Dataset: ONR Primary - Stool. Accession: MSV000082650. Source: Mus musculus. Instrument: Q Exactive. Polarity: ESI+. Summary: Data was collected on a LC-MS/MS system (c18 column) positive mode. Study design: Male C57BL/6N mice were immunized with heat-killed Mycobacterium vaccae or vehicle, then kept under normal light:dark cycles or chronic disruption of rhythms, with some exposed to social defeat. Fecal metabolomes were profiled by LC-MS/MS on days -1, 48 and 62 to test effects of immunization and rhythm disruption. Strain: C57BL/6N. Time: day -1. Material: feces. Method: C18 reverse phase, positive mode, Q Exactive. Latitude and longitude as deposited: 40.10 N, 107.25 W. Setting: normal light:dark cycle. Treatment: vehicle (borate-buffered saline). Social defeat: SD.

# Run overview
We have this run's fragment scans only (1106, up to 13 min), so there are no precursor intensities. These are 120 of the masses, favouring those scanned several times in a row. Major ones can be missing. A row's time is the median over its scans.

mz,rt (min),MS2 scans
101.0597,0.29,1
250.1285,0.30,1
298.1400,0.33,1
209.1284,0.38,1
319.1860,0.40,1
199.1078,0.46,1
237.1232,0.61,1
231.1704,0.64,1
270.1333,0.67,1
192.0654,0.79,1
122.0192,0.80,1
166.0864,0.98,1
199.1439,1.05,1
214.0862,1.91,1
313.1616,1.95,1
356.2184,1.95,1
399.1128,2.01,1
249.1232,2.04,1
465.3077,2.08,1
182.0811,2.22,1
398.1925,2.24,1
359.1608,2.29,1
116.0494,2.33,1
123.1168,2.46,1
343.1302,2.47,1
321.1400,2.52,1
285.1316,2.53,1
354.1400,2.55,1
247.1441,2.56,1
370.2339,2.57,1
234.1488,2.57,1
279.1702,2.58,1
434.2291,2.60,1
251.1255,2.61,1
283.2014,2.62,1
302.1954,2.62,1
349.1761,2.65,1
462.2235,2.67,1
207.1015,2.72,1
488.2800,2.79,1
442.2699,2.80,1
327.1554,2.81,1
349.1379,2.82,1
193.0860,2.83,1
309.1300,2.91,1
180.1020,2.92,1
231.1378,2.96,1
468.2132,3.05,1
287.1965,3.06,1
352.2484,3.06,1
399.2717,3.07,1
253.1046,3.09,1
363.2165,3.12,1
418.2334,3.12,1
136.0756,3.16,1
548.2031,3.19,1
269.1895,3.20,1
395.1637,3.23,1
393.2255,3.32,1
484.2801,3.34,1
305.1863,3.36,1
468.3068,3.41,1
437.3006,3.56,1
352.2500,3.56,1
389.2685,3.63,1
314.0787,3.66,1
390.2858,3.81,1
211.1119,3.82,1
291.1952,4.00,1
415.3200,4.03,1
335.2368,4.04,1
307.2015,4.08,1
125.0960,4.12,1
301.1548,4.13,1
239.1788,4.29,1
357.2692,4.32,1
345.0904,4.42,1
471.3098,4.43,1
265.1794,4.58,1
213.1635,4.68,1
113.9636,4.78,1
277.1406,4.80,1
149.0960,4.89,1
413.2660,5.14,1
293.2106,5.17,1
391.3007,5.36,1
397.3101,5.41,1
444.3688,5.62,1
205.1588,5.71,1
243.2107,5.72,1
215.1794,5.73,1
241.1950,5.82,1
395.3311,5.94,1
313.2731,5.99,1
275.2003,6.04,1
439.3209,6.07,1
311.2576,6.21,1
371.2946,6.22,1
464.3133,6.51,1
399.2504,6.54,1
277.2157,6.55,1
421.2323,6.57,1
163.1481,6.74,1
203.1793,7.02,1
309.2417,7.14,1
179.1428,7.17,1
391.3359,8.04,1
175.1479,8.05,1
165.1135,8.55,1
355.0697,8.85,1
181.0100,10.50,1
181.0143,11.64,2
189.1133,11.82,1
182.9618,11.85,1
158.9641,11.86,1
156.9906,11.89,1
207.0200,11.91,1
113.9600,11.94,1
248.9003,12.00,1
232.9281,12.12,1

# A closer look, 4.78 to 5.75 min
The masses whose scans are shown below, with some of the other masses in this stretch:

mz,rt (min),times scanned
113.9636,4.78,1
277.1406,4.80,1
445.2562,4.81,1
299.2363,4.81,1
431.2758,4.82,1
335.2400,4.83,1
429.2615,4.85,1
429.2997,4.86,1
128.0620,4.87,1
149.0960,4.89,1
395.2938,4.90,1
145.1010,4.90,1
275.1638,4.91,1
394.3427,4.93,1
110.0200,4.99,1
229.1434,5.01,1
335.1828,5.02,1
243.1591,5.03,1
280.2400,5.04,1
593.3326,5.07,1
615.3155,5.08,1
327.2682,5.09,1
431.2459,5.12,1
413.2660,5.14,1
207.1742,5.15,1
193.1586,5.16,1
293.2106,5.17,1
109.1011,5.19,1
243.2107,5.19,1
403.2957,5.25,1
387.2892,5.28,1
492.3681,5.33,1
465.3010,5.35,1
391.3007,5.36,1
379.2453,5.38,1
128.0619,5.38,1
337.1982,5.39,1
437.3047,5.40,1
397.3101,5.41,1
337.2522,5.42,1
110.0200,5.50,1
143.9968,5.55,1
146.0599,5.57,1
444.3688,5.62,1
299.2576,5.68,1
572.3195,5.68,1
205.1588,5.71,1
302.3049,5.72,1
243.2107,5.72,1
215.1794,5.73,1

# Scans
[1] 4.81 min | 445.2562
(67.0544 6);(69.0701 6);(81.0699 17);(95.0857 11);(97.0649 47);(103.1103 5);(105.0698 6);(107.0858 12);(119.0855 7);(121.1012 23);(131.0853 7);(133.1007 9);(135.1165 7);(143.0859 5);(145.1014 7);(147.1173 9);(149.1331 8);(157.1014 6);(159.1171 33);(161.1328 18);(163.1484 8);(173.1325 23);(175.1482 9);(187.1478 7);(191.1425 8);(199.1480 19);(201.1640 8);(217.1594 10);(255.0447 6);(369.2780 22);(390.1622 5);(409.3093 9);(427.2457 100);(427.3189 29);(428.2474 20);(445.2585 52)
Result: C24H38NaO6+; most likely C24H38O6 as [M+Na]+. No structure assigned. Estimated probability 0.75.
Fragment ions:
  445.2585 C24H38NaO6+ (precursor)
  427.2457 C24H36NaO5+ (loss of H2O)
  217.1594 C15H21O+
  201.1640 C15H21+
  199.1480 C15H19+
  191.1425 C13H19O+
  187.1478 C14H19+
  175.1482 C13H19+
  173.1325 C13H17+
  163.1484 C12H19+
  161.1328 C12H17+
  159.1171 C12H15+
  157.1014 C12H13+
  149.1331 C11H17+
  147.1173 C11H15+
  145.1014 C11H13+
  143.0859 C11H11+
  135.1165 C10H15+
  133.1007 C10H13+
  131.0853 C10H11+
  121.1012 C9H13+
  119.0855 C9H11+
  107.0858 C8H11+
  105.0698 C8H9+
  97.0649 C6H9O+
  95.0857 C7H11+
  81.0699 C6H9+
  69.0701 C5H9+
  67.0544 C5H7+

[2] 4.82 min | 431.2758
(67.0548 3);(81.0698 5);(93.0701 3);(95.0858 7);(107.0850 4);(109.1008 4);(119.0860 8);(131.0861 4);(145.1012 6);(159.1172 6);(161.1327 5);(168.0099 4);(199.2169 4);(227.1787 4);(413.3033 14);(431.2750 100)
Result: C24H40NaO5+; most likely C24H40O5 as [M+Na]+. No structure assigned. This scan alone may not settle the call. Estimated probability 0.86.
Fragment ions:
  431.2750 C24H40NaO5+ (precursor)
  227.1787 C17H23+
  161.1327 C12H17+
  159.1172 C12H15+
  145.1012 C11H13+
  131.0861 C10H11+
  119.0860 C9H11+
  109.1008 C8H13+
  107.0850 C8H11+
  95.0858 C7H11+
  93.0701 C7H9+
  81.0698 C6H9+
  67.0548 C5H7+

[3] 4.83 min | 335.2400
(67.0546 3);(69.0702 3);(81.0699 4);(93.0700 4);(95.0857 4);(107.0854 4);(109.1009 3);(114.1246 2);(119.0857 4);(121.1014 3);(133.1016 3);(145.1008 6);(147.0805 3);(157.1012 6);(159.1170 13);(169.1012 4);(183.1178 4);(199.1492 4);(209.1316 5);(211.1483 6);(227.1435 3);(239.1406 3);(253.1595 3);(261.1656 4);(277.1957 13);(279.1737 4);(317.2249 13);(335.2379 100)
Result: By mass alone: 159.1170 C12H15+, 145.1008 C11H13+, 133.1016 C10H13+, 121.1014 C9H13+, 119.0857 C9H11+, 109.1009 C8H13+, 107.0854 C8H11+, 95.0857 C7H11+, 93.0700 C7H9+, 81.0699 C6H9+, 69.0702 C5H9+, 67.0546 C5H7+.

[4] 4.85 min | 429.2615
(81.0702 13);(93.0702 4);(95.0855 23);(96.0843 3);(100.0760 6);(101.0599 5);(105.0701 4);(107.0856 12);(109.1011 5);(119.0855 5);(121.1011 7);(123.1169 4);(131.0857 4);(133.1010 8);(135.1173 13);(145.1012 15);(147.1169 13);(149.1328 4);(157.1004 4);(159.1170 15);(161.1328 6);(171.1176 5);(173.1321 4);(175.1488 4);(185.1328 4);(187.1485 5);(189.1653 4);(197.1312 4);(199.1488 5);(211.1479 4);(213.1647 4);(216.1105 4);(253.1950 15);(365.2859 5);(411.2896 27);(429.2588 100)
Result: C24H38NaO5+; most likely C24H38O5 as [M+Na]+. No structure assigned. Estimated probability 0.82.
Candidates for C24H38O5 [M+Na]+, with the chance of each:
  3-alpha-7-beta-12-keto, CC(CCC(=O)O)C1CCC2C3C(O)CC4CC(O)CCC4(C)C3CC(=O)C12C: 0.11
  not listed: 0.89
Fragment ions:
  429.2588 C24H38NaO5+ (precursor)
  253.1950 C19H25+
  213.1647 C16H21+
  211.1479 C16H19+
  199.1488 C15H19+
  187.1485 C14H19+
  185.1328 C14H17+
  175.1488 C13H19+
  173.1321 C13H17+
  171.1176 C13H15+
  161.1328 C12H17+
  159.1170 C12H15+
  157.1004 C12H13+
  149.1328 C11H17+
  147.1169 C11H15+
  145.1012 C11H13+
  135.1173 C10H15+
  133.1010 C10H13+
  131.0857 C10H11+
  123.1169 C9H15+
  121.1011 C9H13+
  119.0855 C9H11+
  109.1011 C8H13+
  107.0856 C8H11+
  105.0701 C8H9+
  101.0599 C5H9O2+
  95.0855 C7H11+
  93.0702 C7H9+
  81.0702 C6H9+

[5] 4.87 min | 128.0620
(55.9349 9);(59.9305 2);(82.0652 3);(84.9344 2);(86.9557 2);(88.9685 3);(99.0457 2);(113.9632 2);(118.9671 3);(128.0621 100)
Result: Reads as inorganic or metal-containing ion. This scan alone may not settle the call. Estimated probability 0.78.

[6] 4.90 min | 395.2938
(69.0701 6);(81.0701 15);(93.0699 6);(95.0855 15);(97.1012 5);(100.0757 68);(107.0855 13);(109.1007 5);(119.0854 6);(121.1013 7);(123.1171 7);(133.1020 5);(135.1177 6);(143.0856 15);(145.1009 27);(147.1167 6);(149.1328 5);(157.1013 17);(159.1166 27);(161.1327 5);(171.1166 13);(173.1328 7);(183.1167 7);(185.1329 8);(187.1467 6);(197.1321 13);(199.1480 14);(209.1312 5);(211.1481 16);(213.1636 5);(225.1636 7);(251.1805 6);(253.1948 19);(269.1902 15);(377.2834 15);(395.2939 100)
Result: Ion formula C27H39O2+; adduct and structure open. Estimated probability 0.95.
Fragment ions:
  395.2939 C27H39O2+ (precursor)
  377.2834 C27H37O+ (loss of H2O)
  269.1902 C19H25O+ (loss of C8H14O)
  253.1948 C19H25+ (loss of C8H14O2)
  251.1805 C19H23+ (loss of C8H16O2)
  225.1636 C17H21+ (loss of C10H18O2)
  213.1636 C16H21+ (loss of C11H18O2)
  211.1481 C16H19+ (loss of C11H20O2)
  199.1480 C15H19+ (loss of C12H20O2)
  197.1321 C15H17+ (loss of C12H22O2)
  185.1329 C14H17+
  183.1167 C14H15+
  173.1328 C13H17+
  171.1166 C13H15+
  161.1327 C12H17+
  159.1166 C12H15+
  157.1013 C12H13+
  149.1328 C11H17+
  147.1167 C11H15+
  145.1009 C11H13+
  143.0856 C11H11+
  135.1177 C10H15+
  133.1020 C10H13+
  123.1171 C9H15+
  121.1013 C9H13+
  119.0854 C9H11+
  109.1007 C8H13+
  107.0855 C8H11+
  97.1012 C7H13+
  95.0855 C7H11+
  93.0699 C7H9+
  81.0701 C6H9+
  69.0701 C5H9+

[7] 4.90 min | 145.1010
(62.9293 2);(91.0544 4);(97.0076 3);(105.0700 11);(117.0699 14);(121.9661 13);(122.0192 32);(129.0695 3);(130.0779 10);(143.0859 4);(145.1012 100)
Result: Ion formula C11H13+; adduct and structure open.

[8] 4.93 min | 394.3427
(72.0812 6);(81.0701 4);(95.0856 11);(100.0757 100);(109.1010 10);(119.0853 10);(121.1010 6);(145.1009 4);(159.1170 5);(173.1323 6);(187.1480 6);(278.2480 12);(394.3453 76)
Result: By mass alone: 173.1323 C13H17+, 159.1170 C12H15+, 121.1010 C9H13+, 119.0853 C9H11+, 109.1010 C8H13+, 100.0757 C5H10NO+, 95.0856 C7H11+, 72.0812 C4H10N+. Candidate ion formulas, none certain: C23H44N3O2+, score 0.45.

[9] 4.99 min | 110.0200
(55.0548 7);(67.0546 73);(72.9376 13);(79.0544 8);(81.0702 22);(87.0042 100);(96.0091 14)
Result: Reads as inorganic or metal-containing ion. This scan alone may not settle the call. Estimated probability 0.90.

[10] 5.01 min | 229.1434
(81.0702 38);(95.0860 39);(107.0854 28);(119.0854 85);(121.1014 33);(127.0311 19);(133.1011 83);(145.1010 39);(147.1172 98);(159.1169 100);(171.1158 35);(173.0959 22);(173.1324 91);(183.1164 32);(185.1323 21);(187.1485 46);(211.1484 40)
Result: C12H21O4+; most likely C12H20O4 as [M+H]+. No structure assigned. Estimated probability 0.76.
Fragment ions:
  147.1172 C11H15+
  145.1010 C11H13+
  133.1011 C10H13+
  121.1014 C9H13+ (loss of C3H8O4)
  119.0854 C9H11+
  107.0854 C8H11+ (loss of C4H10O4)
  95.0860 C7H11+ (loss of C5H10O4)
  81.0702 C6H9+ (loss of C6H12O4)

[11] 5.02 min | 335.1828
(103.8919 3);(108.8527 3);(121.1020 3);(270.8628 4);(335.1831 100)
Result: Tentative composition C17H28NaO5+.

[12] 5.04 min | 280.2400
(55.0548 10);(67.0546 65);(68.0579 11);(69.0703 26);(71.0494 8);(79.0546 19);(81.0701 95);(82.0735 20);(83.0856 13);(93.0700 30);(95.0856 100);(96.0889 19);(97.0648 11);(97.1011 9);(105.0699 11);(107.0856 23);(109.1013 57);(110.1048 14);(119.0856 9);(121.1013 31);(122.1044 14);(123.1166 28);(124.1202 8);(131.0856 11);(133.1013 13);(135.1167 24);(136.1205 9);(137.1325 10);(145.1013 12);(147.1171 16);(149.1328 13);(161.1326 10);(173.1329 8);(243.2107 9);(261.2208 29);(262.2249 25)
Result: By mass alone: 161.1326 C12H17+, 149.1328 C11H17+, 147.1171 C11H15+, 137.1325 C10H17+, 135.1167 C10H15+, 133.1013 C10H13+, 123.1166 C9H15+, 121.1013 C9H13+, 119.0856 C9H11+, 109.1013 C8H13+, 107.0856 C8H11+, 105.0699 C8H9+, 97.1011 C7H13+, 97.0648 C6H9O+, 95.0856 C7H11+, 93.0700 C7H9+, 83.0856 C6H11+, 81.0701 C6H9+, 79.0546 C6H7+, 71.0494 C4H7O+, 69.0703 C5H9+, 67.0546 C5H7+, 55.0548 C4H7+.

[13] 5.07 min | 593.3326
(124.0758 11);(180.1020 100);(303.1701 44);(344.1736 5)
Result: Tentatively Urobilinogen, CCC1=C(C)C(Cc2[nH]c(Cc3[nH]c(CC4NC(=O)C(C)=C4CC)c(C)c3CCC(=O)O)c(CCC(=O)O)c2C)NC1=O (C33H44N4O6, [M+H]+). Estimated probability 0.70. Likely class: Tetrapyrroles and derivatives.
Candidates for C33H44N4O6 [M+H]+, with the chance of each:
  Urobilinogen, CCC1=C(C)C(Cc2[nH]c(Cc3[nH]c(CC4NC(=O)C(C)=C4CC)c(C)c3CCC(=O)O)c(CCC(=O)O)c2C)NC1=O: 0.70
  CCC1=C(C)C(Cc2[nH]c(Cc3[nH]c(CC4NC(=O)C(CC)=C4C)c(C)c3CCC(=O)O)c(CCC(=O)O)c2C)NC1=O: 0.06
  not listed: 0.24
Fragment ions:
  303.1701 C17H23N2O3+
  180.1020 C10H14NO2+
  124.0758 C7H10NO+

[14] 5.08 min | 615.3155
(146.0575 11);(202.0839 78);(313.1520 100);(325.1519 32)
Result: Comes out with scan 13, and together they fit one molecule, C33H44N4O6, as [M+H]+ there and [M+Na]+ here. [M+Na]+ of C33H44N4O6, probably Urobilinogen, CCC1=C(C)C(Cc2[nH]c(Cc3[nH]c(CC4NC(=O)C(C)=C4CC)c(C)c3CCC(=O)O)c(CCC(=O)O)c2C)NC1=O. Estimated probability 0.74.
Candidates for C33H44N4O6 [M+Na]+, with the chance of each:
  Urobilinogen, CCC1=C(C)C(Cc2[nH]c(Cc3[nH]c(CC4NC(=O)C(C)=C4CC)c(C)c3CCC(=O)O)c(CCC(=O)O)c2C)NC1=O: 0.74
  CCC1=C(C)C(Cc2[nH]c(Cc3[nH]c(CC4NC(=O)C(CC)=C4C)c(C)c3CCC(=O)O)c(CCC(=O)O)c2C)NC1=O: 0.08
  not listed: 0.18
Fragment ions:
  202.0839 C10H13NNaO2+
  146.0575 C7H9NNaO+

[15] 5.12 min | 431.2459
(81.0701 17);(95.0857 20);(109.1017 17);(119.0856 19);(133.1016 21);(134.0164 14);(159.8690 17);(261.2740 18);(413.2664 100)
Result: By mass alone: 133.1016 C10H13+, 119.0856 C9H11+, 109.1017 C8H13+, 95.0857 C7H11+, 81.0701 C6H9+.

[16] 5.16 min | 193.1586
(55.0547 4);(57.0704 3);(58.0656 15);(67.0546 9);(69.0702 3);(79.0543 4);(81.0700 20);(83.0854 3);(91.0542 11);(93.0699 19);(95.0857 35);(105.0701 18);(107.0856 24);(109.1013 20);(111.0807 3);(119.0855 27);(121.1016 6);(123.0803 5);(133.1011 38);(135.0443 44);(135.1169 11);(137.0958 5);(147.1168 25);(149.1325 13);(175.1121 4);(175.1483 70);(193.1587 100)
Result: C13H21O+; most likely C13H20O as [M+H]+. No structure assigned. Estimated probability 0.81.
Fragment ions:
  193.1587 C13H21O+ (precursor)
  175.1483 C13H19+ (loss of H2O)
  149.1325 C11H17+ (loss of C2H4O)
  147.1168 C11H15+ (loss of C2H6O)
  137.0958 C9H13O+ (loss of C4H8)
  135.1169 C10H15+ (loss of C3H6O)
  133.1011 C10H13+ (loss of C3H8O)
  123.0803 C8H11O+ (loss of C5H10)
  121.1016 C9H13+ (loss of C4H8O)
  119.0855 C9H11+ (loss of C4H10O)
  111.0807 C7H11O+ (loss of C6H10)
  109.1013 C8H13+ (loss of C5H8O)
  107.0856 C8H11+ (loss of C5H10O)
  105.0701 C8H9+ (loss of C5H12O)
  95.0857 C7H11+ (loss of C6H10O)
  93.0699 C7H9+ (loss of C6H12O)
  91.0542 C7H7+ (loss of C6H14O)
  83.0854 C6H11+ (loss of C7H10O)
  81.0700 C6H9+ (loss of C7H12O)
  79.0543 C6H7+ (loss of C7H14O)
  69.0702 C5H9+ (loss of C8H12O)
  67.0546 C5H7+ (loss of C8H14O)
  57.0704 C4H9+ (loss of C9H12O)
  55.0547 C4H7+ (loss of C9H14O)

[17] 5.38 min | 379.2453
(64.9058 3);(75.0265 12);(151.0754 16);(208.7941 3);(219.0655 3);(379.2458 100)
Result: Tentative composition C20H36NaO5+. This ion alone may not settle the call.

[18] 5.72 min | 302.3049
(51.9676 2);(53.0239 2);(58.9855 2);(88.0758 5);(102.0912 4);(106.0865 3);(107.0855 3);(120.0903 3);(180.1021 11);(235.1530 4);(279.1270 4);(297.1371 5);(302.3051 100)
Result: Tentative composition C18H40NO2+.

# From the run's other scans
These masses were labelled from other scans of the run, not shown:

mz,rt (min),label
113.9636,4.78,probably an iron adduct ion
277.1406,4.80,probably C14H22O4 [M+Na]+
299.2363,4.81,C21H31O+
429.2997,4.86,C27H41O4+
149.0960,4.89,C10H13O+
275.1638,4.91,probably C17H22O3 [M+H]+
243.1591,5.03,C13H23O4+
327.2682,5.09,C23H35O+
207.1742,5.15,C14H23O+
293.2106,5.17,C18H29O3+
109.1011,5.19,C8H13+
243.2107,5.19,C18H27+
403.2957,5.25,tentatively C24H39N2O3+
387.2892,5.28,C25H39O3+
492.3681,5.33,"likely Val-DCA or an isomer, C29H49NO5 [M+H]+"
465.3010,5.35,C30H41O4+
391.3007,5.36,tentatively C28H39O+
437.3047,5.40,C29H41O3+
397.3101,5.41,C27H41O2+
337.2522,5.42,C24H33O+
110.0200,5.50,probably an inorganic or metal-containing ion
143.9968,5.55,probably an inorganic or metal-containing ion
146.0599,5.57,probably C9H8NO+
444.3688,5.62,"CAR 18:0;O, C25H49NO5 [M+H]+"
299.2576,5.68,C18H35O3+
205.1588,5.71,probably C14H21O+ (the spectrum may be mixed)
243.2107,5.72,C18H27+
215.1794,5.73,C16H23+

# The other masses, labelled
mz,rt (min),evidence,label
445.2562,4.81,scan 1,probably C24H38O6 [M+Na]+
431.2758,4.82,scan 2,probably C24H40O5 [M+Na]+
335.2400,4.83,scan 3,no label
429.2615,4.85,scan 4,probably C24H38O5 [M+Na]+
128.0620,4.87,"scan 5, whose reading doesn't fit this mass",no label
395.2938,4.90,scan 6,C27H39O2+
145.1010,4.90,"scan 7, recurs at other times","probably C11H13+ (perhaps background, or a peak's tail)"
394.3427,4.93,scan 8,no label
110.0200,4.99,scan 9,probably an inorganic or metal-containing ion
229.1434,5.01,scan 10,probably C12H20O4 [M+H]+
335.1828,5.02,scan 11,tentatively C17H28NaO5+
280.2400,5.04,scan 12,no label
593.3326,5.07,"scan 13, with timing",probably [M+H]+ of the molecule that gives 615.3155 (likely Urobilinogen)
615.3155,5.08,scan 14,"likely Urobilinogen, C33H44N4O6 [M+Na]+"
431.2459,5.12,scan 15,no label
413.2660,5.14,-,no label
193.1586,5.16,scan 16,probably C13H20O [M+H]+
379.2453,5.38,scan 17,tentatively C20H36NaO5+
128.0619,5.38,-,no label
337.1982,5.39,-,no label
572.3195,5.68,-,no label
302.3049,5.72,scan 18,tentatively C18H40NO2+

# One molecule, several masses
- At 5.08 min, 2 masses probably come from one molecule, likely Urobilinogen (C33H44N4O6): 615.3155 [M+Na]+ and 593.3326 [M+H]+.